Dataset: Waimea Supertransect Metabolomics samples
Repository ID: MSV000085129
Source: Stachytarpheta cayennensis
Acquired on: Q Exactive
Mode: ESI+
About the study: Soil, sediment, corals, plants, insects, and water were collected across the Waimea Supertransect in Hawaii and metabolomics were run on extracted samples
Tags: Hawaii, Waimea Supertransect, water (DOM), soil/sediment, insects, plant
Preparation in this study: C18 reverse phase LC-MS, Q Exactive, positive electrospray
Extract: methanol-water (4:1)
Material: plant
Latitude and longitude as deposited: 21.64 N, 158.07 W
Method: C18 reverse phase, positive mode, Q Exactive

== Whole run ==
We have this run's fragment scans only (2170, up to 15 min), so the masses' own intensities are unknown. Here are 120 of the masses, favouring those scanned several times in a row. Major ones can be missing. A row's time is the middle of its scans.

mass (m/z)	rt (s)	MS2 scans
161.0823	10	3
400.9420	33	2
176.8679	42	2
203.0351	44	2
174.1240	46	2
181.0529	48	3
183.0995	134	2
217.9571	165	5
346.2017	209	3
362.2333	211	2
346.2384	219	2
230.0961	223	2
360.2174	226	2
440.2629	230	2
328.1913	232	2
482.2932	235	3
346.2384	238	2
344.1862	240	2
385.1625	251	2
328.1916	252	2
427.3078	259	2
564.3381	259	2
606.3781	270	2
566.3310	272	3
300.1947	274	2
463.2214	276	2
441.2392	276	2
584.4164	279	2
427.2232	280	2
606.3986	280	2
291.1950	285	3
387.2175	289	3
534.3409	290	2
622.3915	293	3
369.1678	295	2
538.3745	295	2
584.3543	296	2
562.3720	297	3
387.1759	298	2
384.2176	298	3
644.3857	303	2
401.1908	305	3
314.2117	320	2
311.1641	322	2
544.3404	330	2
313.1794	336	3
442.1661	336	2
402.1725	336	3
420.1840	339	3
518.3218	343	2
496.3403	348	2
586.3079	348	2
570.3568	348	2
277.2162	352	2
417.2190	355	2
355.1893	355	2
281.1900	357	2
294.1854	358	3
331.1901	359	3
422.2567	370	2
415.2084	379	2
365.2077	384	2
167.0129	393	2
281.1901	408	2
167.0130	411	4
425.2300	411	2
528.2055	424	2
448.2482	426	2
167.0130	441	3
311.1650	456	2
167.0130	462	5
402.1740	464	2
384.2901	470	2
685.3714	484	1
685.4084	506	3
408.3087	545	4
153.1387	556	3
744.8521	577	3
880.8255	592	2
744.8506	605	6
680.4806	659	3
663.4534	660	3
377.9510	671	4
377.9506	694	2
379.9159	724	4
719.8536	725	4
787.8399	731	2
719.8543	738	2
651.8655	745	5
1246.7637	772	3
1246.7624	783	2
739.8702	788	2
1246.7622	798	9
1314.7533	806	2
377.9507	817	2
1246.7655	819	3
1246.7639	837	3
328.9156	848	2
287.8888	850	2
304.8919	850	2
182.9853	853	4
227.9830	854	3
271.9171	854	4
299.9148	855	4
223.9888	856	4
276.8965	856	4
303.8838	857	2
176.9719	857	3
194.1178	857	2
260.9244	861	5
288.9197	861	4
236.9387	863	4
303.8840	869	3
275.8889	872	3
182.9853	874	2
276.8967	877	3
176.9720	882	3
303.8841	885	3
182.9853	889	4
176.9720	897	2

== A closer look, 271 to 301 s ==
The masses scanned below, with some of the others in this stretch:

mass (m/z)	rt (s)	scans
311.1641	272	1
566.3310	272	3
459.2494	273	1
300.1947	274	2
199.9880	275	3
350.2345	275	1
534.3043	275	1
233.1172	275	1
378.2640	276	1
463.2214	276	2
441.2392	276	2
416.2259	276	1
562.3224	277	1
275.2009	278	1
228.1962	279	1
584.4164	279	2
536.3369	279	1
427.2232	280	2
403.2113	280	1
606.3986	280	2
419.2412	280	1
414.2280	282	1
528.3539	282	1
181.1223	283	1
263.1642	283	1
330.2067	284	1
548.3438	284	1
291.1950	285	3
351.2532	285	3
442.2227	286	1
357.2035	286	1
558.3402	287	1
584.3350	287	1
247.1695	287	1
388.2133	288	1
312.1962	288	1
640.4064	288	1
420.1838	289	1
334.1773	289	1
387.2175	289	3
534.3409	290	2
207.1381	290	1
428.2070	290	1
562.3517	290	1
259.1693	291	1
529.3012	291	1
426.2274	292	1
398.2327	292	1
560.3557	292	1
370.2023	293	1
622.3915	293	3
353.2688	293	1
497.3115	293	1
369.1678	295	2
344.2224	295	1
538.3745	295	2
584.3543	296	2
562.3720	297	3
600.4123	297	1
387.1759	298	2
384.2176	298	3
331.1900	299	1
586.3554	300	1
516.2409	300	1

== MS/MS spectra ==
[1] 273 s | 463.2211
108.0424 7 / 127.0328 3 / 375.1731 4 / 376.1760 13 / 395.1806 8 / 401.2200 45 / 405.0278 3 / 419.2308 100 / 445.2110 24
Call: Ion formula probably C25H32N2NaO5+. Another ion of the same compound would help confirm this. Confidence 0.88.
Annotated peaks:
  445.2110 C25H30N2NaO4+ (H2O lost)
  419.2308 C24H32N2NaO3+ (CO2 lost)
  401.2200 C24H30N2NaO2+ (CH2O3 lost)
  376.1760 C21H25N2NaO3+•
  108.0424 C4H7NNaO+

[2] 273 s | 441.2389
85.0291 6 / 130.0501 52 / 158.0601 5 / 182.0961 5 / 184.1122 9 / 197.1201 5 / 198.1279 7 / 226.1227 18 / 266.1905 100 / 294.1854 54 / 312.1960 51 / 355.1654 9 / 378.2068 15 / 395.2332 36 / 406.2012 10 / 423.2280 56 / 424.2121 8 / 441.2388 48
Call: Ion formula C25H33N2O5+; adduct and structure open. Confidence 0.90.
Annotated peaks:
  441.2388 precursor
  424.2121 C25H30NO5+ (NH3 lost)
  423.2280 C25H31N2O4+ (H2O lost)
  406.2012 C25H28NO4+ (H2O + NH3 lost)
  395.2332 C24H31N2O3+ (CH2O2 lost)
  378.2068 C24H28NO3+ (CH5NO2 lost)
  355.1654 C20H23N2O4+ (C5H10O lost)
  312.1960 C20H26NO2+ (C5H7NO3 lost)
  294.1854 C20H24NO+ (C5H9NO4 lost)
  266.1905 C19H24N+ (C6H9NO5 lost)
  226.1227 C15H16NO+
  198.1279 C14H16N+
  184.1122 C13H14N+
  182.0961 C13H12N+
  158.0601 C10H8NO+
  130.0501 C5H8NO3+
  85.0291 C4H5O2+

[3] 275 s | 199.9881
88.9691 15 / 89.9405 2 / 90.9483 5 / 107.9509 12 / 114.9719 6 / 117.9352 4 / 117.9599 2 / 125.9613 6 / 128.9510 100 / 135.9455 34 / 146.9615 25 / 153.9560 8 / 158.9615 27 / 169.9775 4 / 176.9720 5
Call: Reads as inorganic or metal-containing ion. Confidence 0.80.

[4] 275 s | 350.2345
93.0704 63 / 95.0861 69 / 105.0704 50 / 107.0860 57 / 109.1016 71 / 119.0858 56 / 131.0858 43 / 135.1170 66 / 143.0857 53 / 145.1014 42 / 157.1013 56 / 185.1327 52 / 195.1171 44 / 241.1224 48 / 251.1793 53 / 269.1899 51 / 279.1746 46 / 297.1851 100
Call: Level 4: C20H28O4 | [M+NH4]+.
Annotated peaks:
  297.1851 C20H25O2+ (2 H2O + NH3 lost)
  279.1746 C20H23O+
  269.1899 C19H25O+
  251.1793 C19H23+
  185.1327 C14H17+ (C6H15NO4 lost)
  157.1013 C12H13+ (C8H19NO4 lost)
  145.1014 C11H13+
  143.0857 C11H11+
  135.1170 C10H15+
  131.0858 C10H11+
  119.0858 C9H11+
  109.1016 C8H13+
  107.0860 C8H11+
  105.0704 C8H9+
  95.0861 C7H11+
  93.0704 C7H9+

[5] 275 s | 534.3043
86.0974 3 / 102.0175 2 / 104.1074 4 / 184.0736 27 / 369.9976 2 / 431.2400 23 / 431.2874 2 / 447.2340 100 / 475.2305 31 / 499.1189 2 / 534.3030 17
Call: Ion formula probably C27H45NNaO8+. Another ion of the same compound would help confirm this.

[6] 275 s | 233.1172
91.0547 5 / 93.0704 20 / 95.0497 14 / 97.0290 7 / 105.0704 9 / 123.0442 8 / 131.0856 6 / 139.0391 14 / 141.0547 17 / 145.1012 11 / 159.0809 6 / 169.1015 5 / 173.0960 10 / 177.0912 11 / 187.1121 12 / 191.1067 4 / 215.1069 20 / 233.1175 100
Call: Ion formula C14H17O3+; adduct and structure open. Confidence 0.99.
Annotated peaks:
  233.1175 precursor
  215.1069 C14H15O2+ (H2O lost)
  191.1067 C12H15O2+ (C2H2O lost)
  187.1121 C13H15O+ (CH2O2 lost)
  177.0912 C11H13O2+ (C3H4O lost)
  173.0960 C12H13O+ (C2H4O2 lost)
  169.1015 C13H13+ (CH2O2 + H2O lost)
  159.0809 C11H11O+ (C3H6O2 lost)
  145.1012 C11H13+ (C3H4O3 lost)
  141.0547 C7H9O3+ (C7H8 lost)
  139.0391 C7H7O3+ (C7H10 lost)
  131.0856 C10H11+ (C4H6O3 lost)
  123.0442 C7H7O2+ (C7H10O lost)
  105.0704 C8H9+ (C6H8O3 lost)
  97.0290 C5H5O2+ (C9H12O lost)
  95.0497 C6H7O+ (C8H10O2 lost)
  93.0704 C7H9+ (C7H8O3 lost)
  91.0547 C7H7+ (C7H10O3 lost)

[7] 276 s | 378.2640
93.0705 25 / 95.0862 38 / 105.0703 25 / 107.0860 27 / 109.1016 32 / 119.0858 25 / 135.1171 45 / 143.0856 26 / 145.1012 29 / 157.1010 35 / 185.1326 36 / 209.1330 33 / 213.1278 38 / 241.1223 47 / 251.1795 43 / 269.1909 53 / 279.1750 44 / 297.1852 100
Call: Likely formula C22H32O4 ([M+NH4]+, ion C22H36NO4+). Confidence 0.98.
Annotated peaks:
  297.1852 C20H25O2+
  279.1750 C20H23O+
  269.1909 C19H25O+
  251.1795 C19H23+
  185.1326 C14H17+ (C8H19NO4 lost)
  157.1010 C12H13+
  145.1012 C11H13+
  143.0856 C11H11+
  135.1171 C10H15+
  119.0858 C9H11+
  109.1016 C8H13+
  107.0860 C8H11+
  105.0703 C8H9+
  95.0862 C7H11+
  93.0705 C7H9+

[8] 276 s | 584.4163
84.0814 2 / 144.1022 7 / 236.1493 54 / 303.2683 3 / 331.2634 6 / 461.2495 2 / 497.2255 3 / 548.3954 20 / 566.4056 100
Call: Best formula C32H57NO8 as [M+H]+; not identified further.
Annotated peaks:
  566.4056 C32H56NO7+ (H2O lost)
  548.3954 C32H54NO6+ (2 H2O lost)
  331.2634 C22H35O2+
  236.1493 C10H22NO5+
  144.1022 C7H14NO2+

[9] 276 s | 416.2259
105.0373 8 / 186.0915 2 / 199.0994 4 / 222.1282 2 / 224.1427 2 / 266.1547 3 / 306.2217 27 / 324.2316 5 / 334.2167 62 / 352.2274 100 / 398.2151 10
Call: Candidate ion formulas, none certain: C24H34NO3S+ 0.59. If right, neutral C24H33NO3S, [M+H]+. If C24H34NO3S+: assigned ions: 398.2151 C24H32NO2S+, 352.2274 C23H30NO2+, 334.2167 C23H28NO+, 306.2217 C22H28N+, 105.0373 C4H9OS+.

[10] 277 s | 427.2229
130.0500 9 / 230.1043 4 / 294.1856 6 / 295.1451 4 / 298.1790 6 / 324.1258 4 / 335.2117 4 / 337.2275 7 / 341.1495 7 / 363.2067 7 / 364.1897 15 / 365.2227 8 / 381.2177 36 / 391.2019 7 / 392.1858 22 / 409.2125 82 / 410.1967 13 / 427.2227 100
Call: Likely formula C24H30N2O5 ([M+H]+, ion C24H31N2O5+). Confidence 0.82.
Annotated peaks:
  427.2227 precursor
  410.1967 C24H28NO5+ (NH3 lost)
  409.2125 C24H29N2O4+ (H2O lost)
  392.1858 C24H26NO4+ (H2O + NH3 lost)
  391.2019 C24H27N2O3+ (2 H2O lost)
  381.2177 C23H29N2O3+ (CH2O2 lost)
  365.2227 C23H29N2O2+ (CH2O3 lost)
  363.2067 C23H27N2O2+ (CH2O2 + H2O lost)
  341.1495 C19H21N2O4+ (C5H10O lost)
  337.2275 C22H29N2O+ (C2H2O4 lost)
  335.2117 C22H27N2O+ (C2H4O4 lost)
  295.1451 C18H19N2O2+ (C6H12O3 lost)
  294.1856 C20H24NO+ (C4H7NO4 lost)
  130.0500 C5H8NO3+

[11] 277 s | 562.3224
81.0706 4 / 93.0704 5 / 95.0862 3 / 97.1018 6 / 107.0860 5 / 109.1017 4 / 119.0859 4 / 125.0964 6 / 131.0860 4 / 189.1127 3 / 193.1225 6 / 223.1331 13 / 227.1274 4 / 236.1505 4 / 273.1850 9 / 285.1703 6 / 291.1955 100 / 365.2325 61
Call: Likely formula C27H44O11 ([M+NH4]+, ion C27H48NO11+). Confidence 0.92.
Annotated peaks:
  365.2325 C21H33O5+ (C6H15NO6 lost)
  291.1955 C18H27O3+
  285.1703 C15H25O5+
  273.1850 C18H25O2+
  227.1274 C12H19O4+
  223.1331 C13H19O3+
  193.1225 C12H17O2+
  125.0964 C8H13O+
  119.0859 C9H11+
  109.1017 C8H13+
  107.0860 C8H11+
  97.1018 C7H13+
  93.0704 C7H9+
  81.0706 C6H9+

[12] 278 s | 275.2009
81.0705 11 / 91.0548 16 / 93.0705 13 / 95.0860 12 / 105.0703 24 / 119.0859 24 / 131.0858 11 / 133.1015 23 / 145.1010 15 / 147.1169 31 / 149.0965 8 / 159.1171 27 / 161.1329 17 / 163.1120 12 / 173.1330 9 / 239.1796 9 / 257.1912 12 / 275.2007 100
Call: Ion formula C18H27O2+; adduct and structure open. Confidence 1.00. Class: Fatty Acyls.
Annotated peaks:
  275.2007 precursor
  257.1912 C18H25O+ (H2O lost)
  239.1796 C18H23+ (2 H2O lost)
  173.1330 C13H17+ (C5H10O2 lost)
  163.1120 C11H15O+ (C7H12O lost)
  161.1329 C12H17+ (C6H10O2 lost)
  159.1171 C12H15+ (C6H12O2 lost)
  149.0965 C10H13O+ (C8H14O lost)
  147.1169 C11H15+ (C7H12O2 lost)
  145.1010 C11H13+ (C7H14O2 lost)
  133.1015 C10H13+ (C8H14O2 lost)
  131.0858 C10H11+ (C8H16O2 lost)
  119.0859 C9H11+ (C9H16O2 lost)
  105.0703 C8H9+ (C10H18O2 lost)
  95.0860 C7H11+ (C11H16O2 lost)
  93.0705 C7H9+ (C11H18O2 lost)
  91.0548 C7H7+ (C11H20O2 lost)
  81.0705 C6H9+ (C12H18O2 lost)

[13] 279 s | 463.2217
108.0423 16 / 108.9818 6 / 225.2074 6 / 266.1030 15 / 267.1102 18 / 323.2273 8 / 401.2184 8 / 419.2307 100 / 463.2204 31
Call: Ion formula probably C25H32N2NaO5+. Another ion of the same compound would help confirm this. Confidence 0.88.
Annotated peaks:
  463.2204 precursor
  419.2307 C24H32N2NaO3+ (CO2 lost)
  267.1102 C14H16N2NaO2+ (C11H16O3 lost)
  266.1030 C13H16NO5+ (C12H16NNa lost)
  108.0423 C4H7NNaO+

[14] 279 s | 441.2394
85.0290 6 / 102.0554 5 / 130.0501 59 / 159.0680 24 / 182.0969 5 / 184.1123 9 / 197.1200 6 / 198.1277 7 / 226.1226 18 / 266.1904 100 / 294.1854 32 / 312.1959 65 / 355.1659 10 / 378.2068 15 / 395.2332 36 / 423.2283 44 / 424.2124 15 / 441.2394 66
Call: Ion formula C25H33N2O5+; adduct and structure open. Confidence 0.90.
Annotated peaks:
  441.2394 precursor
  424.2124 C25H30NO5+ (NH3 lost)
  423.2283 C25H31N2O4+ (H2O lost)
  395.2332 C24H31N2O3+ (CH2O2 lost)
  378.2068 C24H28NO3+ (CH5NO2 lost)
  355.1659 C20H23N2O4+ (C5H10O lost)
  312.1959 C20H26NO2+ (C5H7NO3 lost)
  294.1854 C20H24NO+ (C5H9NO4 lost)
  266.1904 C19H24N+ (C6H9NO5 lost)
  226.1226 C15H16NO+
  198.1277 C14H16N+
  184.1123 C13H14N+
  182.0969 C13H12N+
  159.0680 C10H9NO+•
  130.0501 C5H8NO3+
  102.0554 C4H8NO2+
  85.0290 C4H5O2+

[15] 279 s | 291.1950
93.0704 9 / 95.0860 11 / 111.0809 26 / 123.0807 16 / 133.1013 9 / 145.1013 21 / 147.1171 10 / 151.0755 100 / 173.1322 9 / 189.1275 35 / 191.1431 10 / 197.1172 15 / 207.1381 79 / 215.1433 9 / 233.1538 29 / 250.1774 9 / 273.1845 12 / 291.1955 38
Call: Ion formula C18H27O3+; adduct and structure open. Confidence 0.99.
Annotated peaks:
  291.1955 precursor
  273.1845 C18H25O2+ (H2O lost)
  233.1538 C15H21O2+ (C3H6O lost)
  215.1433 C15H19O+ (C3H8O2 lost)
  207.1381 C13H19O2+ (C5H8O lost)
  197.1172 C11H17O3+ (C7H10 lost)
  191.1431 C13H19O+ (C5H8O2 lost)
  189.1275 C13H17O+ (C5H10O2 lost)
  173.1322 C13H17+ (C5H10O3 lost)
  151.0755 C9H11O2+ (C9H16O lost)
  147.1171 C11H15+ (C7H12O3 lost)
  145.1013 C11H13+ (C7H14O3 lost)
  133.1013 C10H13+ (C8H14O3 lost)
  123.0807 C8H11O+ (C10H16O2 lost)
  111.0809 C7H11O+ (C11H16O2 lost)
  95.0860 C7H11+ (C11H16O3 lost)
  93.0704 C7H9+ (C11H18O3 lost)

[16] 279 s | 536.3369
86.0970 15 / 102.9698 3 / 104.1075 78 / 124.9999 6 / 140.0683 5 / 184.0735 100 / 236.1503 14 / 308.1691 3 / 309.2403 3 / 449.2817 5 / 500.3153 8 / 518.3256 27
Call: Tentatively the lipid LPC 18:2;O (C26H50NO8P, [M+H]+). Confidence 0.94.
Annotated peaks:
  518.3256 C26H49NO7P+ (H2O lost)
  500.3153 C26H47NO6P+ (2 H2O lost)
  236.1503 C10H22NO5+
  184.0735 C5H15NO4P+
  124.9999 C2H6O4P+
  104.1075 C5H14NO+
  86.0970 C5H12N+

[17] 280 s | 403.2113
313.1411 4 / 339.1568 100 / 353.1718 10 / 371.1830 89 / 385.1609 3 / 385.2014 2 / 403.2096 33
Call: Ion formula C23H31O6+; adduct and structure open. A better scan would help confirm this.

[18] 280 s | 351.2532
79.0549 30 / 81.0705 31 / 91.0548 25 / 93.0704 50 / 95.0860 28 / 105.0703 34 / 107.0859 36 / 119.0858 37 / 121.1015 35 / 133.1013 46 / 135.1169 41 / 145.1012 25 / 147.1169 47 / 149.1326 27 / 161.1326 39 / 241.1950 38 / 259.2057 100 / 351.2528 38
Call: Ion formula C21H35O4+; adduct and structure open. Confidence 1.00.
Annotated peaks:
  351.2528 precursor
  259.2057 C18H27O+ (C3H8O3 lost)
  241.1950 C18H25+
  161.1326 C12H17+ (C9H18O4 lost)
  149.1326 C11H17+
  147.1169 C11H15+
  145.1012 C11H13+
  135.1169 C10H15+
  133.1013 C10H13+
  121.1015 C9H13+
  119.0858 C9H11+
  107.0859 C8H11+
  105.0703 C8H9+
  95.0860 C7H11+
  93.0704 C7H9+
  91.0548 C7H7+
  81.0705 C6H9+
  79.0549 C6H7+

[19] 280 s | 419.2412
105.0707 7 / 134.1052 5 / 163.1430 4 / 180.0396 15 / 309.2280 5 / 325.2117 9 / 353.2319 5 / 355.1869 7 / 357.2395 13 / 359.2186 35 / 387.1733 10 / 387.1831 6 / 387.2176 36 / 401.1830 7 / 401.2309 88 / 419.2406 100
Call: Likely formula C22H36O6 ([M+Na]+, ion C22H36NaO6+). Confidence 0.75.
Annotated peaks:
  419.2406 precursor
  401.2309 C22H34NaO5+ (H2O lost)
  357.2395 C21H34NaO3+ (CH2O3 lost)
  309.2280 C15H33O6+ (C7H3Na lost)
  105.0707 C8H9+

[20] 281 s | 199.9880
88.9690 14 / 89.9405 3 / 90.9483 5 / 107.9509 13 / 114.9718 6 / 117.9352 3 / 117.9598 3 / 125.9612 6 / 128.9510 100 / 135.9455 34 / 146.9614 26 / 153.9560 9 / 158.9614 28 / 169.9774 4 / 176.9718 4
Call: Reads as inorganic or metal-containing ion. Confidence 0.80.

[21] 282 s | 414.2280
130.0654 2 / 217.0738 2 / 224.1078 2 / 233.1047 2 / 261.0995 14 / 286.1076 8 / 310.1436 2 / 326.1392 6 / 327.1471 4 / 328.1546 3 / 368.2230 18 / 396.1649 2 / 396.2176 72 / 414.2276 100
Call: Ion formula C24H32NO5+; adduct and structure open. Confidence 0.99.
Annotated peaks:
  414.2276 precursor
  396.2176 C24H30NO4+ (H2O lost)
  368.2230 C23H30NO3+ (CH2O2 lost)
  328.1546 C19H22NO4+ (C5H10O lost)
  326.1392 C19H20NO4+ (C5H12O lost)
  286.1076 C16H16NO4+ (C8H16O lost)
  261.0995 C14H15NO4+•

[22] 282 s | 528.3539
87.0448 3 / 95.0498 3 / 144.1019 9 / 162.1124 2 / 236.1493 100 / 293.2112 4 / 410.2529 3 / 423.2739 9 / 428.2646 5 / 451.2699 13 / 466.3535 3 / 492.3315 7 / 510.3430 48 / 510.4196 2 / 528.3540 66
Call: Tentatively the lipid LDGTS 18:3;O2 (C28H49NO8, [M+H]+). Confidence 0.73.
Annotated peaks:
  528.3540 precursor
  510.3430 C28H48NO7+ (H2O lost)
  492.3315 C28H46NO6+ (2 H2O lost)
  451.2699 C25H39O7+
  428.2646 C22H38NO7+ (C6H12O lost)
  423.2739 C24H39O6+ (C4H11NO2 lost)
  236.1493 C10H22NO5+
  144.1019 C7H14NO2+

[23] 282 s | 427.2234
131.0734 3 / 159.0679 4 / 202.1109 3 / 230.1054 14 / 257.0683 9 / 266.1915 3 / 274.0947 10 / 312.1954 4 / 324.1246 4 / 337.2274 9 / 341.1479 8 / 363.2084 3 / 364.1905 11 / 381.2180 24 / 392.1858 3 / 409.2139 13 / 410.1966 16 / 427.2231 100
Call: Ion formula probably C24H31N2O5+. Confidence 0.67.
Annotated peaks:
  427.2231 precursor
  410.1966 C24H28NO5+ (NH3 lost)
  409.2139 C24H29N2O4+ (H2O lost)
  392.1858 C24H26NO4+ (H2O + NH3 lost)
  381.2180 C23H29N2O3+ (CH2O2 lost)
  364.1905 C23H26NO3+ (CH5NO2 lost)
  363.2084 C23H27N2O2+ (CH2O2 + H2O lost)
  337.2274 C22H29N2O+ (C2H2O4 lost)
  324.1246 C19H18NO4+ (C5H13NO lost)
  312.1954 C20H26NO2+ (C4H5NO3 lost)
  274.0947 C14H14N2O4+•
  266.1915 C19H24N+ (C5H7NO5 lost)
  257.0683 C14H11NO4+•
  230.1054 C13H14N2O2+•
  202.1109 C12H14N2O+•
  159.0679 C10H9NO+•
  131.0734 C9H9N+•

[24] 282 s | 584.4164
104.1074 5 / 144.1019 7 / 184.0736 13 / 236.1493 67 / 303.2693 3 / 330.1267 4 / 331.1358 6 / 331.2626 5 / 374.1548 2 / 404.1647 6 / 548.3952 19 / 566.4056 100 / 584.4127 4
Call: C32H58NO8+ fits the precursor's mass; [M+H]+ of C32H57NO8. Structure not assigned.
Annotated peaks:
  584.4127 precursor
  566.4056 C32H56NO7+ (H2O lost)
  548.3952 C32H54NO6+ (2 H2O lost)
  236.1493 C10H22NO5+
  144.1019 C7H14NO2+
  104.1074 C5H14NO+

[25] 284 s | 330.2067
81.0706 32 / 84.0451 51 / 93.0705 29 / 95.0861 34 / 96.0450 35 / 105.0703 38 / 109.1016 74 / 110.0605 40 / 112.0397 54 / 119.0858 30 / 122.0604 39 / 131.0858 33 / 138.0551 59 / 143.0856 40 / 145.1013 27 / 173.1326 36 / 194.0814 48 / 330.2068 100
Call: [M+H]+ of C20H27NO3, probably Trilostane, CC12CCC3C(CCC45OC4C(O)=C(C#N)CC35C)C1CCC2O. Confidence 0.80.
Annotated peaks:
  330.2068 precursor
  194.0814 C10H12NO3+ (C10H16 lost)
  173.1326 C13H17+ (C7H11NO3 lost)
  145.1013 C11H13+ (C9H15NO3 lost)
  143.0856 C11H11+ (C9H17NO3 lost)
  138.0551 C7H8NO2+ (C13H20O lost)
  131.0858 C10H11+ (C10H17NO3 lost)
  122.0604 C7H8NO+
  119.0858 C9H11+
  112.0397 C5H6NO2+
  110.0605 C6H8NO+
  109.1016 C8H13+
  105.0703 C8H9+
  96.0450 C5H6NO+
  95.0861 C7H11+
  93.0705 C7H9+
  84.0451 C4H6NO+
  81.0706 C6H9+
Possible structures for C20H27NO3 [M+H]+ (probability):
  Trilostane, CC12CCC3C(CCC45OC4C(O)=C(C#N)CC35C)C1CCC2O, p=0.80
  none of these, p=0.20

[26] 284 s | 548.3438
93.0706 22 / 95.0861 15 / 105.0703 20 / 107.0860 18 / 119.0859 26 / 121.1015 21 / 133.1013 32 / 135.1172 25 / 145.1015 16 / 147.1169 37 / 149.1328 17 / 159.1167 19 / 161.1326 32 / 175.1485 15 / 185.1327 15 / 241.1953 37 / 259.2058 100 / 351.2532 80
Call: Tentatively the lipid MGMG 18:3;O (C27H46O10, [M+NH4]+). Confidence 0.53.
Annotated peaks:
  351.2532 C21H35O4+ (C6H15NO6 lost)
  259.2058 C18H27O+
  241.1953 C18H25+
  185.1327 C14H17+
  175.1485 C13H19+
  161.1326 C12H17+
  159.1167 C12H15+
  149.1328 C11H17+
  147.1169 C11H15+
  145.1015 C11H13+
  135.1172 C10H15+
  133.1013 C10H13+
  121.1015 C9H13+
  119.0859 C9H11+
  107.0860 C8H11+
  105.0703 C8H9+
  95.0861 C7H11+
  93.0706 C7H9+

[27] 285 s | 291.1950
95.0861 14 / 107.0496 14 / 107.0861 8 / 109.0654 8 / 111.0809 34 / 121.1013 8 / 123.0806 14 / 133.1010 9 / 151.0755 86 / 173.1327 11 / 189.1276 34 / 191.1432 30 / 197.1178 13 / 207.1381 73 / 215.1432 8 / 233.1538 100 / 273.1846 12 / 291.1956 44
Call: Ion formula C18H27O3+; adduct and structure open. Confidence 0.99.
Annotated peaks:
  291.1956 precursor
  273.1846 C18H25O2+ (H2O lost)
  233.1538 C15H21O2+ (C3H6O lost)
  215.1432 C15H19O+ (C3H8O2 lost)
  207.1381 C13H19O2+ (C5H8O lost)
  197.1178 C11H17O3+ (C7H10 lost)
  191.1432 C13H19O+ (C5H8O2 lost)
  189.1276 C13H17O+ (C5H10O2 lost)
  173.1327 C13H17+ (C5H10O3 lost)
  151.0755 C9H11O2+ (C9H16O lost)
  133.1010 C10H13+ (C8H14O3 lost)
  123.0806 C8H11O+ (C10H16O2 lost)
  121.1013 C9H13+ (C9H14O3 lost)
  111.0809 C7H11O+ (C11H16O2 lost)
  109.0654 C7H9O+ (C11H18O2 lost)
  107.0861 C8H11+ (C10H16O3 lost)
  107.0496 C7H7O+ (C11H20O2 lost)
  95.0861 C7H11+ (C11H16O3 lost)

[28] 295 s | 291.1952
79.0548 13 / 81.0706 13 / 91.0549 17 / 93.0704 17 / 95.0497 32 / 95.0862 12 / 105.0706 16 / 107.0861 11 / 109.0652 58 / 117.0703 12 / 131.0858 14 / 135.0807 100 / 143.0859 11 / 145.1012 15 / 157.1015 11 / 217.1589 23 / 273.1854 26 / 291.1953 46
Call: Ion formula C18H27O3+; adduct and structure open. Confidence 1.00.
Annotated peaks:
  291.1953 precursor
  273.1854 C18H25O2+ (H2O lost)
  217.1589 C15H21O+ (C3H6O2 lost)
  157.1015 C12H13+ (C6H14O3 lost)
  145.1012 C11H13+ (C7H14O3 lost)
  143.0859 C11H11+ (C7H16O3 lost)
  135.0807 C9H11O+ (C9H16O2 lost)
  131.0858 C10H11+ (C8H16O3 lost)
  117.0703 C9H9+ (C9H18O3 lost)
  109.0652 C7H9O+ (C11H18O2 lost)
  107.0861 C8H11+ (C10H16O3 lost)
  105.0706 C8H9+ (C10H18O3 lost)
  95.0862 C7H11+ (C11H16O3 lost)
  95.0497 C6H7O+ (C12H20O2 lost)
  93.0704 C7H9+ (C11H18O3 lost)
  91.0549 C7H7+
  81.0706 C6H9+
  79.0548 C6H7+

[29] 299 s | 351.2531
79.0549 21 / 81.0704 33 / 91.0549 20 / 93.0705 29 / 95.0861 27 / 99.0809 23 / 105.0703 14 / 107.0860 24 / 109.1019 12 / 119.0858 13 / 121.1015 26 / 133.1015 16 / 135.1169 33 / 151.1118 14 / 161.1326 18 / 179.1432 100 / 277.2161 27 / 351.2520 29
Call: Ion formula C21H35O4+; adduct and structure open. Confidence 1.00.
Annotated peaks:
  351.2520 precursor
  277.2161 C18H29O2+ (C3H6O2 lost)
  179.1432 C12H19O+ (C9H16O3 lost)
  161.1326 C12H17+ (C9H18O4 lost)
  151.1118 C10H15O+
  135.1169 C10H15+
  133.1015 C10H13+
  121.1015 C9H13+
  119.0858 C9H11+
  109.1019 C8H13+
  107.0860 C8H11+
  105.0703 C8H9+
  99.0809 C6H11O+
  95.0861 C7H11+
  93.0705 C7H9+
  91.0549 C7H7+
  81.0704 C6H9+
  79.0549 C6H7+

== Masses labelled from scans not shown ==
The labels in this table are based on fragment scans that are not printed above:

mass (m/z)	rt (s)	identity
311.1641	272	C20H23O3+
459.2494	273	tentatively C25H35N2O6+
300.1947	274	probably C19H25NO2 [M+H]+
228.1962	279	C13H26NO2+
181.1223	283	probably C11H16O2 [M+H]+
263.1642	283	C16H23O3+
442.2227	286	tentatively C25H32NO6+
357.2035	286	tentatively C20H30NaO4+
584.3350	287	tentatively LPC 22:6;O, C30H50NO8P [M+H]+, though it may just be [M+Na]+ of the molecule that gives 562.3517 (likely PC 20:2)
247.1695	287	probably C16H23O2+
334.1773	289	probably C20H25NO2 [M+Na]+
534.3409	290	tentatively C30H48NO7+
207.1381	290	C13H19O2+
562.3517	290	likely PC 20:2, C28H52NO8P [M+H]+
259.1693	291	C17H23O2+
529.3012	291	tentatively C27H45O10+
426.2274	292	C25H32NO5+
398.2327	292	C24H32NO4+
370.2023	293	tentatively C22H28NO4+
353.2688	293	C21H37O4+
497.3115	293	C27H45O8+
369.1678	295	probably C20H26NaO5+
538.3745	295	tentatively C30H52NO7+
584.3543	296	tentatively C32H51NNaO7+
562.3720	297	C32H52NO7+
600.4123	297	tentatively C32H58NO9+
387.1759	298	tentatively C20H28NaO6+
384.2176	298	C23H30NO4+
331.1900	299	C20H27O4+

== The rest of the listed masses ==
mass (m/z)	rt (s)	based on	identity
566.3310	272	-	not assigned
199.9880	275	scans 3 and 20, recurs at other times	probably an inorganic or metal-containing ion (perhaps background, or a peak's tail)
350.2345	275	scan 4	probably C20H28O4 [M+NH4]+
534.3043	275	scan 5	tentatively C27H45NNaO8+
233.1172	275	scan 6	C14H17O3+
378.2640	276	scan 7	probably C22H32O4 [M+NH4]+
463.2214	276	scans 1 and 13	tentatively C25H32N2NaO5+
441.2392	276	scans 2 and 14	C25H33N2O5+
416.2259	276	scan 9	not assigned
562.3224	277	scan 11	probably C27H44O11 [M+NH4]+
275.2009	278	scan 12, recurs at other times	C18H27O2+ (perhaps background, or a peak's tail)
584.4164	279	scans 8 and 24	probably C32H57NO8 [M+H]+
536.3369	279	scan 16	tentatively LPC 18:2;O, C26H50NO8P [M+H]+
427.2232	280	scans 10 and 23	probably C24H30N2O5 [M+H]+
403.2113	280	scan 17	probably C23H31O6+
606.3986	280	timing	probably [M+Na]+ of the molecule that gives 584.4164 (C32H57NO8)
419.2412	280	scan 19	probably C22H36O6 [M+Na]+
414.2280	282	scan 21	C24H32NO5+
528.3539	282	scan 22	tentatively LDGTS 18:3;O2, C28H49NO8 [M+H]+
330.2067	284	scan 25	likely Trilostane, C20H27NO3 [M+H]+
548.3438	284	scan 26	tentatively MGMG 18:3;O, C27H46O10 [M+NH4]+
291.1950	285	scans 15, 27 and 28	C18H27O3+
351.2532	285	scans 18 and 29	C21H35O4+
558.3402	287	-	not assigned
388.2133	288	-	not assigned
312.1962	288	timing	probably [M+H]+ of the molecule that gives 334.1773 (C20H25NO2)
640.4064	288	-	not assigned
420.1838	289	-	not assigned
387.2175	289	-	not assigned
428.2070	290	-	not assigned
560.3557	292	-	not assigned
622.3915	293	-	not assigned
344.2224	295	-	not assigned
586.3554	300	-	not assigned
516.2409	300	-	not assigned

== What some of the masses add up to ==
- At 279 s, 2 masses probably come from one molecule, C32H57NO8: 584.4164 [M+H]+ and 606.3986 [M+Na]+.
- At 289 s, 2 masses probably come from one molecule, C20H25NO2: 334.1773 [M+Na]+ and 312.1962 [M+H]+.